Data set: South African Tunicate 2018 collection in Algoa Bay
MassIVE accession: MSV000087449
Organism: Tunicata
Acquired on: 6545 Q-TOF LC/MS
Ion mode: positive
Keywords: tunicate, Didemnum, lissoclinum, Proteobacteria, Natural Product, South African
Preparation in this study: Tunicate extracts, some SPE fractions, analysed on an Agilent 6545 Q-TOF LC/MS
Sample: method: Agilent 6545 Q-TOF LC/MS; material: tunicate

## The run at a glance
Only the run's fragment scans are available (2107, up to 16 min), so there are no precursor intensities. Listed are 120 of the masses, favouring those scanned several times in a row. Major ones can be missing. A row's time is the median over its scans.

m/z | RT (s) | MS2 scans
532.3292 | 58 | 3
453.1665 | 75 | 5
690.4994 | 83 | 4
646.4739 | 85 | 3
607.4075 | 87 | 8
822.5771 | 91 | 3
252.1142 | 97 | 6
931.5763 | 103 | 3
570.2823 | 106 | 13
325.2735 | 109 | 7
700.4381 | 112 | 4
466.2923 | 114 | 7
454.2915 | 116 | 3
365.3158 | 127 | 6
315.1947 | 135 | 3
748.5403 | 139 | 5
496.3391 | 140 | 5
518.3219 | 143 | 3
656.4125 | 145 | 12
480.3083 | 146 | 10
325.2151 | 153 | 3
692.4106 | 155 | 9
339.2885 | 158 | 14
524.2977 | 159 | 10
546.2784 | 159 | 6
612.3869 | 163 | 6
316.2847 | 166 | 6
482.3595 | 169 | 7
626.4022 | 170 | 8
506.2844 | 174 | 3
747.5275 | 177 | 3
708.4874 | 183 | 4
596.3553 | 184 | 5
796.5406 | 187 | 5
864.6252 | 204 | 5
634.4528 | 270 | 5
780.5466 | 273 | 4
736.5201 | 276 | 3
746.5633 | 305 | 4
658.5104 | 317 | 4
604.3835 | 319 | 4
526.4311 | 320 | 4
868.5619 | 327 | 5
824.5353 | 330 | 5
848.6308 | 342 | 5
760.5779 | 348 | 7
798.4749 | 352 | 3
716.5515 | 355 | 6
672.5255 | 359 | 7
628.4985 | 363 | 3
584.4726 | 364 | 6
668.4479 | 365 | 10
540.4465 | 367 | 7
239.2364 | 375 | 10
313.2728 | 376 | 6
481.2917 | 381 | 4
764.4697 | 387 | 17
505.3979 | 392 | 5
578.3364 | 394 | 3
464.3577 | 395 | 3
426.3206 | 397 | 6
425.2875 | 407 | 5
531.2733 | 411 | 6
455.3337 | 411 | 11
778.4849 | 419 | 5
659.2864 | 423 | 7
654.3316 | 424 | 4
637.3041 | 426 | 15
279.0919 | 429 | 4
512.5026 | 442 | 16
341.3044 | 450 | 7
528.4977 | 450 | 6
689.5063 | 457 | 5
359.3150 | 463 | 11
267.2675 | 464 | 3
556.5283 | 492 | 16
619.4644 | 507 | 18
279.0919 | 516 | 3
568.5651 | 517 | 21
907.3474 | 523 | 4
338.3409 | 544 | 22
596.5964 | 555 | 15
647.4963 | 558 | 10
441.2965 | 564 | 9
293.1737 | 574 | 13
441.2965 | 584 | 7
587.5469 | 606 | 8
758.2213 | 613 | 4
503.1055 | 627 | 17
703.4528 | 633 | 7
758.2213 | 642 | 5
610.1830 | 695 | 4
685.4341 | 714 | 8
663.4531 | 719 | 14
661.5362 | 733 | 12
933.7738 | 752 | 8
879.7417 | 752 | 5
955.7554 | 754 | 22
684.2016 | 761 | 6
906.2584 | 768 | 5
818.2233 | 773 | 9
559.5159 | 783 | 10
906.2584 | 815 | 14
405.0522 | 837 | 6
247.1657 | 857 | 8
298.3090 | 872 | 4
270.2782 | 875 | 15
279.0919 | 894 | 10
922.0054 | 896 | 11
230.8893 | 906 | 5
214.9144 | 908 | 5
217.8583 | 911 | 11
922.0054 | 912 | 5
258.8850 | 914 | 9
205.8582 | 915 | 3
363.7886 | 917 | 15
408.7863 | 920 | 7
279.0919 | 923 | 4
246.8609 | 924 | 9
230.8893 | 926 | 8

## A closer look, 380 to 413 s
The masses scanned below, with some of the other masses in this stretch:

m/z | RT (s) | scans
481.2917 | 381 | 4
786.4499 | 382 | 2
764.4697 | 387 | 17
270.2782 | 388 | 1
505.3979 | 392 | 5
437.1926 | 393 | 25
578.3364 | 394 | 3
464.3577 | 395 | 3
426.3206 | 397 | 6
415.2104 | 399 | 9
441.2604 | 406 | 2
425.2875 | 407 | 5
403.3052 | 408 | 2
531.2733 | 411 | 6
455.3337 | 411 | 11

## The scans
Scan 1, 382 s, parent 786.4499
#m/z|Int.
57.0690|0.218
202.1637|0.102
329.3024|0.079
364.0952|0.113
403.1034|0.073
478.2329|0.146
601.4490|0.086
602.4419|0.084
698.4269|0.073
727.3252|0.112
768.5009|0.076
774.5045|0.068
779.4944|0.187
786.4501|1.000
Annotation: Ion formula probably C38H70NNaO12P+. Another ion of the same compound would help confirm this.

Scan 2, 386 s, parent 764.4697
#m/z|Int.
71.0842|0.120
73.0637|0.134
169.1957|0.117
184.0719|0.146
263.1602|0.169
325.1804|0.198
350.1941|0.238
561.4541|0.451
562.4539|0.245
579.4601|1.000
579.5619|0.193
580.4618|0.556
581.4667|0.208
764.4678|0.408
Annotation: Tentatively the lipid PS 32:2;O2 (C38H70NO12P, [M+H]+). Estimated probability 0.62.
Assigned peaks: 169.1957 C12H25+ | 325.1804 C21H25O3+ | 561.4541 C35H61O5+ | 579.4601 C35H63O6+ | 580.4618 C35H65O4P+• | 764.4678 precursor

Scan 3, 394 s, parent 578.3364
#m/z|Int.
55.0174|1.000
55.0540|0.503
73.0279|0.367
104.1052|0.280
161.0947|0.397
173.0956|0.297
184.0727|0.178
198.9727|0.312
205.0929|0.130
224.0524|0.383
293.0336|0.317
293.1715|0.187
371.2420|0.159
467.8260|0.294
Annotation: Fragments with one fitting formula: 73.0279 C3H5O2+, 55.0540 C4H7+, 55.0174 C3H3O+.

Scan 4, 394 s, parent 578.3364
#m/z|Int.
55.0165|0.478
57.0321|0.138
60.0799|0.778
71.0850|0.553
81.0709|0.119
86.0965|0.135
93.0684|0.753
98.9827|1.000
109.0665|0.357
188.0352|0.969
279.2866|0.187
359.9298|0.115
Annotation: Fragments with one fitting formula: 86.0965 C5H12N+, 71.0850 C5H11+, 60.0799 C3H10N+.

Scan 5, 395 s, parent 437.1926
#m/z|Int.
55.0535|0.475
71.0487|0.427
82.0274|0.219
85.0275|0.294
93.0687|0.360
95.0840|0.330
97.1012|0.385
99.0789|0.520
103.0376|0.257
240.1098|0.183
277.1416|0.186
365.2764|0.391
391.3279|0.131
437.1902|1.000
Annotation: Fragments with one fitting formula: 97.1012 C7H13+, 85.0275 C4H5O2+, 55.0535 C4H7+.

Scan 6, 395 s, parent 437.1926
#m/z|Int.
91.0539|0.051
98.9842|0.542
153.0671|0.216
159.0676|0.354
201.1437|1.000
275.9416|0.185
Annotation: Ion formula probably C24H30NaO6+. This scan alone may not settle the call. Some main peaks are unassigned, so the spectrum may be mixed.

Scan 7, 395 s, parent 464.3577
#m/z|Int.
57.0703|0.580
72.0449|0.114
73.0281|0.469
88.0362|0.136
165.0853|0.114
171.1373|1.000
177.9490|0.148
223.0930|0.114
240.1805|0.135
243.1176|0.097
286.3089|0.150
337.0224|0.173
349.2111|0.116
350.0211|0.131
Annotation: Likely Tetraethylene glycol di(2-ethylhexanoate), CCCCC(CC)C(=O)OCCOCCOCCOCCOC(=O)C(CC)CCCC (C24H46O7, [M+NH4]+). Estimated probability 0.79.
Chance of each structure for C24H46O7 [M+NH4]+: Tetraethylene glycol di(2-ethylhexanoate), CCCCC(CC)C(=O)OCCOCCOCCOCCOC(=O)C(CC)CCCC 79% | something else 21%
Assigned peaks: 57.0703 C4H9+ (*CCCC) | 73.0281 C3H5O2+ | 171.1373 C10H19O2+ (*CCOC(=O)C(CC)CCCC) | 286.3089 C18H40NO+

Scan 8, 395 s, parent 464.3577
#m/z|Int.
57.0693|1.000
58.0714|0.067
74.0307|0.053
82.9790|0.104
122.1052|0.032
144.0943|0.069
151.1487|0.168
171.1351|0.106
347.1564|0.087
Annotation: Likely Tetraethylene glycol di(2-ethylhexanoate), CCCCC(CC)C(=O)OCCOCCOCCOCCOC(=O)C(CC)CCCC (C24H46O7, [M+NH4]+). This scan alone may not settle the call. Estimated probability 0.85.
Chance of each structure for C24H46O7 [M+NH4]+: Tetraethylene glycol di(2-ethylhexanoate), CCCCC(CC)C(=O)OCCOCCOCCOCCOC(=O)C(CC)CCCC 85% | something else 15%
Assigned peaks: 57.0693 C4H9+ (*CCCC) | 151.1487 C11H19+

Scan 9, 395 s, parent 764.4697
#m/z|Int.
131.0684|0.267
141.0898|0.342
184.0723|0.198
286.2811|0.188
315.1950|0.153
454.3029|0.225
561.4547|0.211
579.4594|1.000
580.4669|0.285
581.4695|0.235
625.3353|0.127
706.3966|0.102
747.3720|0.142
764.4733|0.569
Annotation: Ion formula probably C38H71NO12P+. Estimated probability 0.81.
Assigned peaks: 315.1950 C20H27O3+ | 454.3029 C21H44NO9+ | 579.4594 C35H63O6+ | 580.4669 C31H67NO6P+ | 581.4695 C35H66O4P+ | 625.3353 C29H54O12P+ | 764.4733 precursor

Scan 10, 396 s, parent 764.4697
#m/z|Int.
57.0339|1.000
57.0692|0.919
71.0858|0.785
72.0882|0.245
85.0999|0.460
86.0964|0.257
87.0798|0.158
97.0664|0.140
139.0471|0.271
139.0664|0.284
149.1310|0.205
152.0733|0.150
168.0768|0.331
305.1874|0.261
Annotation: Tentatively the lipid PS 32:2;O2 (C38H70NO12P, [M+H]+). This scan alone may not settle the call. Estimated probability 0.68.
Assigned peaks: 57.0339 C3H5O+ | 57.0692 C4H9+ | 71.0858 C5H11+ | 86.0964 C5H12N+ | 87.0798 C5H11O+ | 305.1874 C15H30O4P+

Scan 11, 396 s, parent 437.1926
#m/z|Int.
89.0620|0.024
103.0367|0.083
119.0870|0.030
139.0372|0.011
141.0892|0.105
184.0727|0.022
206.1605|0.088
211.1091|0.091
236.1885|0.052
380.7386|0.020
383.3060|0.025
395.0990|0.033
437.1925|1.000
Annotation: Ion formula probably C24H30NaO6+. This scan alone may not settle the call.

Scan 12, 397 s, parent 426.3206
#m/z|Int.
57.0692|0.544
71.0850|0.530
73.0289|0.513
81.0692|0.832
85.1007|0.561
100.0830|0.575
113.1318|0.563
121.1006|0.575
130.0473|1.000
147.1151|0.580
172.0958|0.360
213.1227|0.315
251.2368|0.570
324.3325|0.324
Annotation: Ion formula probably C24H44NO5+. This scan alone may not settle the call. Estimated probability 0.72.
Assigned peaks: 57.0692 C4H9+ | 71.0850 C5H11+ | 73.0289 C3H5O2+ | 81.0692 C6H9+ | 85.1007 C6H13+ | 113.1318 C8H17+ | 121.1006 C9H13+ | 172.0958 C8H14NO3+ | 251.2368 C17H31O+

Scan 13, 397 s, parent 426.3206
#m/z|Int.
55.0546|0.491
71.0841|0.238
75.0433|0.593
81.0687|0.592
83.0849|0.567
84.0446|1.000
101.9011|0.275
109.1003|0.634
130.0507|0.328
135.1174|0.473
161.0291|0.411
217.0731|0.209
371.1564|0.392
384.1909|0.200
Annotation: Likely formula C24H43NO5 ([M+H]+, ion C24H44NO5+). Estimated probability 0.78.
Assigned peaks: 55.0546 C4H7+ | 75.0433 C3H7O2+ | 83.0849 C6H11+ | 84.0446 C4H6NO+ | 109.1003 C8H13+ | 130.0507 C5H8NO3+ | 135.1174 C10H15+

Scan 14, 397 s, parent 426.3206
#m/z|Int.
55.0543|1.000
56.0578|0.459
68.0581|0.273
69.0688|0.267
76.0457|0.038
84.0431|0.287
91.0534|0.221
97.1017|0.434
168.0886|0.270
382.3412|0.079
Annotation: Ion formula probably C24H44NO5+. This scan alone may not settle the call. Estimated probability 0.72.
Assigned peaks: 55.0543 C4H7+ | 91.0534 C7H7+ | 97.1017 C7H13+

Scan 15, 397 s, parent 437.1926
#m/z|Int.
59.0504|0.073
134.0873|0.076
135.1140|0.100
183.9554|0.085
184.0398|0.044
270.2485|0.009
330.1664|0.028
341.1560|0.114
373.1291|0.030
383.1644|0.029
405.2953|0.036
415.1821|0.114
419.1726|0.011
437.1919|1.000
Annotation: Ion formula probably C24H30NaO6+. This scan alone may not settle the call.

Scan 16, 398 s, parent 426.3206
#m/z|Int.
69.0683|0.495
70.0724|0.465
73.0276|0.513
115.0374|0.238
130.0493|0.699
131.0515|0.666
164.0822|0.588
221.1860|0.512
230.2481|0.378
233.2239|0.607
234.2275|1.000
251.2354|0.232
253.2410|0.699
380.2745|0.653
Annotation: Ion formula probably C24H44NO5+. This scan alone may not settle the call.

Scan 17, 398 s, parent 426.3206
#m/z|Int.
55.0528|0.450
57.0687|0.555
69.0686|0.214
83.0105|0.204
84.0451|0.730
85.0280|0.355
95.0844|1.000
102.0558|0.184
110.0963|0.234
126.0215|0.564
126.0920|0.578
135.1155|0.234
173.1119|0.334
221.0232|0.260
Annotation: Ion formula probably C24H44NO5+.

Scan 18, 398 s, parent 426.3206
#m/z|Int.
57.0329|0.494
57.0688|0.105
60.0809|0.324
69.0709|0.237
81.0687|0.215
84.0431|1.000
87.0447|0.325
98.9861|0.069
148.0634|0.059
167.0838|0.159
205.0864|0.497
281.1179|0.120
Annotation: Ion formula probably C24H44NO5+.

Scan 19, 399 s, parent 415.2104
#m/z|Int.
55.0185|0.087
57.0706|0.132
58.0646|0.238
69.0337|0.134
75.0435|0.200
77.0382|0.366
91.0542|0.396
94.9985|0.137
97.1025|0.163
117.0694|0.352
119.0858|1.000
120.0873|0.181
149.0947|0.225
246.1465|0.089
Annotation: Ion formula probably C24H31O6+. Estimated probability 0.79.
Chance of each structure: Schizandrin, COc1cc2c(c(OC)c1OC)-c1c(cc(OC)c(OC)c1OC)CC(C)(O)C(C)C2 as [M+H-H2O]+ 15% | Dimethyldibenzylidene sorbitol, Cc1ccc(C2OC3COC(c4ccc(C)c(C)c4)OC3C(C(O)CO)O2)cc1C as [M+H]+ 4% | something else 81%
Assigned peaks: 55.0185 C3H3O+ | 57.0706 C4H9+ | 69.0337 C4H5O+ | 75.0435 C3H7O2+ | 77.0382 C6H5+ | 91.0542 C7H7+ | 117.0694 C9H9+ | 119.0858 C9H11+

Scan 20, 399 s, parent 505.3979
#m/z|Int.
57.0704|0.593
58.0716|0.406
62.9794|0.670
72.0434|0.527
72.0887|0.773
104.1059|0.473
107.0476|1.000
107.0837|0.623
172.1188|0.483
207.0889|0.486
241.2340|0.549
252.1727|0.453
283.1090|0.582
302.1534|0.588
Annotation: Fragments with one fitting formula: 172.1188 C6H14N5O+, 57.0704 C4H9+.

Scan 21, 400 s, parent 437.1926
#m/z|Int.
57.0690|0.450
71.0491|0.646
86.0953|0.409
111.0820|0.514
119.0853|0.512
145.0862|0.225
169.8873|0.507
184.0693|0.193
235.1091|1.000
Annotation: Fragments with one fitting formula: 145.0862 C7H13O3+, 119.0853 C9H11+, 57.0690 C4H9+.

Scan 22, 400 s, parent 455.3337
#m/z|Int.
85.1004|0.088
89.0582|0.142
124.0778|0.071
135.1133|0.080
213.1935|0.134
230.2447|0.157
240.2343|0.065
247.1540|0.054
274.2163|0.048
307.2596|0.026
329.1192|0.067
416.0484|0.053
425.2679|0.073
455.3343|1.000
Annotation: Ion formula probably C24H48NaO6+. This scan alone may not settle the call.

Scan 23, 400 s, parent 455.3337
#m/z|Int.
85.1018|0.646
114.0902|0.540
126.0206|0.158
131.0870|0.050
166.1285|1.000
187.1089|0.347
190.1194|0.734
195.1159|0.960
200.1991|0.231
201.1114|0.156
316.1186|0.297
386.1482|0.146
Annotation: Ion formula probably C24H48NaO6+. This scan alone may not settle the call.

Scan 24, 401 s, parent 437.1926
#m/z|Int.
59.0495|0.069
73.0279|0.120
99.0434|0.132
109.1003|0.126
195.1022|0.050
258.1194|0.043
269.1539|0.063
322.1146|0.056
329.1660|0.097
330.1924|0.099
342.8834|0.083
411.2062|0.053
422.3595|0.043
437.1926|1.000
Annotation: Ion formula probably C24H30NaO6+. This scan alone may not settle the call.

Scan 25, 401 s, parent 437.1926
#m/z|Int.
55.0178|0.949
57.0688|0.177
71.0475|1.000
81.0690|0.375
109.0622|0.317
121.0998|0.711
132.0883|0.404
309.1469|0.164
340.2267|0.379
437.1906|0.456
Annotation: Ion formula probably C24H30NaO6+. This scan alone may not settle the call.

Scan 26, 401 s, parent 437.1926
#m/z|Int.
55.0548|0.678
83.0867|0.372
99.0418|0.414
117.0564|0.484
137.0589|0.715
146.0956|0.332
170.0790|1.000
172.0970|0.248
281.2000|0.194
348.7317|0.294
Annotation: Ion formula probably C24H30NaO6+. This scan alone may not settle the call. Some main peaks are unassigned, so the spectrum may be mixed.

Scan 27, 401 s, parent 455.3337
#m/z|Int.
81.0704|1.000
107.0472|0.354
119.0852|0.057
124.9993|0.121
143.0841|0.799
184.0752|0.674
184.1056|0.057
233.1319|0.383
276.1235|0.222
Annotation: Fragments with one fitting formula: 119.0852 C9H11+, 81.0704 C6H9+.

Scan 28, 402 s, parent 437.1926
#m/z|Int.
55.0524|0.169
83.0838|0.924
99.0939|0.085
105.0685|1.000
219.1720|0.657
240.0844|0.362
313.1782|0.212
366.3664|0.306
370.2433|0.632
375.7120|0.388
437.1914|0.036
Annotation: Ion formula probably C24H30NaO6+. This scan alone may not settle the call. Some main peaks are unassigned, so the spectrum may be mixed.

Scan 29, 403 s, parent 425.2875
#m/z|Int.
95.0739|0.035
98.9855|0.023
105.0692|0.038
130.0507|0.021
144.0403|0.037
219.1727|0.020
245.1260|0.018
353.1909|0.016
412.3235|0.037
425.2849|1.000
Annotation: Ion formula C22H42NaO6+; adduct and structure open. Another ion of the same compound would help confirm this.

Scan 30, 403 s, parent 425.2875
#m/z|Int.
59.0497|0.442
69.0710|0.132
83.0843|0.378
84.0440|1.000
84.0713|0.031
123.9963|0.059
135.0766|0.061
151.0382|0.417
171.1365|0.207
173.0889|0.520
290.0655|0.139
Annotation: Ion formula C22H42NaO6+; adduct and structure open. Another ion of the same compound would help confirm this. Some main peaks are unassigned, so the spectrum may be mixed.

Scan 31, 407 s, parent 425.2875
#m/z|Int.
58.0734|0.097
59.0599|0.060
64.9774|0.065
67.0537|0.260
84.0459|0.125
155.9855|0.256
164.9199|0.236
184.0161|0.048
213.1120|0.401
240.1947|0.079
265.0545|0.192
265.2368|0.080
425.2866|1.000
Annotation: Ion formula probably C22H42NaO6+. Another ion of the same compound would help confirm this.

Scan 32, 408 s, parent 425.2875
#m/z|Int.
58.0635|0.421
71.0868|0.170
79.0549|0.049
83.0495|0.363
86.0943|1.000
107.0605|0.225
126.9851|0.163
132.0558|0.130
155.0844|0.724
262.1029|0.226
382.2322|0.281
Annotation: Ion formula probably C22H42NaO6+. Another ion of the same compound would help confirm this. Some main peaks are unassigned, so the spectrum may be mixed.

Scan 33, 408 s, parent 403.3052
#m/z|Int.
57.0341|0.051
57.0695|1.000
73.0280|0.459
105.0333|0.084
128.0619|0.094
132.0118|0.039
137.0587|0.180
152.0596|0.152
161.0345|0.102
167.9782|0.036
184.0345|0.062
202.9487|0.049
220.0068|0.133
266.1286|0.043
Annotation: [M+H]+ of C22H42O6; best candidate, uncertain: Triethylene glycol bis(2-ethylhexanoate), CCCCC(CC)C(=O)OCCOCCOCCOC(=O)C(CC)CCCC. Estimated probability 0.56.
Chance of each structure for C22H42O6 [M+H]+: Triethylene glycol bis(2-ethylhexanoate), CCCCC(CC)C(=O)OCCOCCOCCOC(=O)C(CC)CCCC 56% | Span 40, CCCCCCCCCCCCCCCC(=O)OCC(O)C1OCC(O)C1O 11% | something else 33%
Assigned peaks: 57.0341 C3H5O+ | 57.0695 C4H9+ | 73.0280 C3H5O2+ | 105.0333 C7H5O+ | 137.0587 C8H9O2+

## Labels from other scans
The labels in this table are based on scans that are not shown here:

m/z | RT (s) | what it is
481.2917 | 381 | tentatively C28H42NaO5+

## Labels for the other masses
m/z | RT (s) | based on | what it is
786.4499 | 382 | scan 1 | tentatively C38H70NNaO12P+
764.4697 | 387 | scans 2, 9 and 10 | tentatively PS 32:2;O2, C38H70NO12P [M+H]+
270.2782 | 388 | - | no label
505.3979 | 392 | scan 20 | no label
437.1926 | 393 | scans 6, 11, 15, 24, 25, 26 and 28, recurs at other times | tentatively C24H30NaO6+ (the spectrum may be mixed) (perhaps background, or a peak's tail)
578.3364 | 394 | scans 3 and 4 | no label
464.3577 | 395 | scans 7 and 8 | likely Tetraethylene glycol di(2-ethylhexanoate), C24H46O7 [M+NH4]+, usually a lab contaminant
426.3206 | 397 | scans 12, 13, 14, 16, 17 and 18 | probably C24H43NO5 [M+H]+
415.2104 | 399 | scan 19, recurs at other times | tentatively C24H31O6+ (perhaps background, or a peak's tail)
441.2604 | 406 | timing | probably [M+K]+ of the molecule that gives 403.3052 (tentatively Triethylene glycol bis(2-ethylhexanoate)), usually a lab contaminant
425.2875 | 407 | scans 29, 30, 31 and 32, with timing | probably [M+Na]+ of the molecule that gives 403.3052 (tentatively Triethylene glycol bis(2-ethylhexanoate)), usually a lab contaminant
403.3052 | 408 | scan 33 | tentatively Triethylene glycol bis(2-ethylhexanoate), C22H42O6 [M+H]+, usually a lab contaminant
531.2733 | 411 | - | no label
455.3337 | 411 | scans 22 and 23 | tentatively C24H48NaO6+

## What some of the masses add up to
- At 408 s, 3 masses probably come from one molecule, tentatively Triethylene glycol bis(2-ethylhexanoate) (C22H42O6), usually a lab contaminant: 403.3052 [M+H]+, 425.2875 [M+Na]+ and 441.2604 [M+K]+.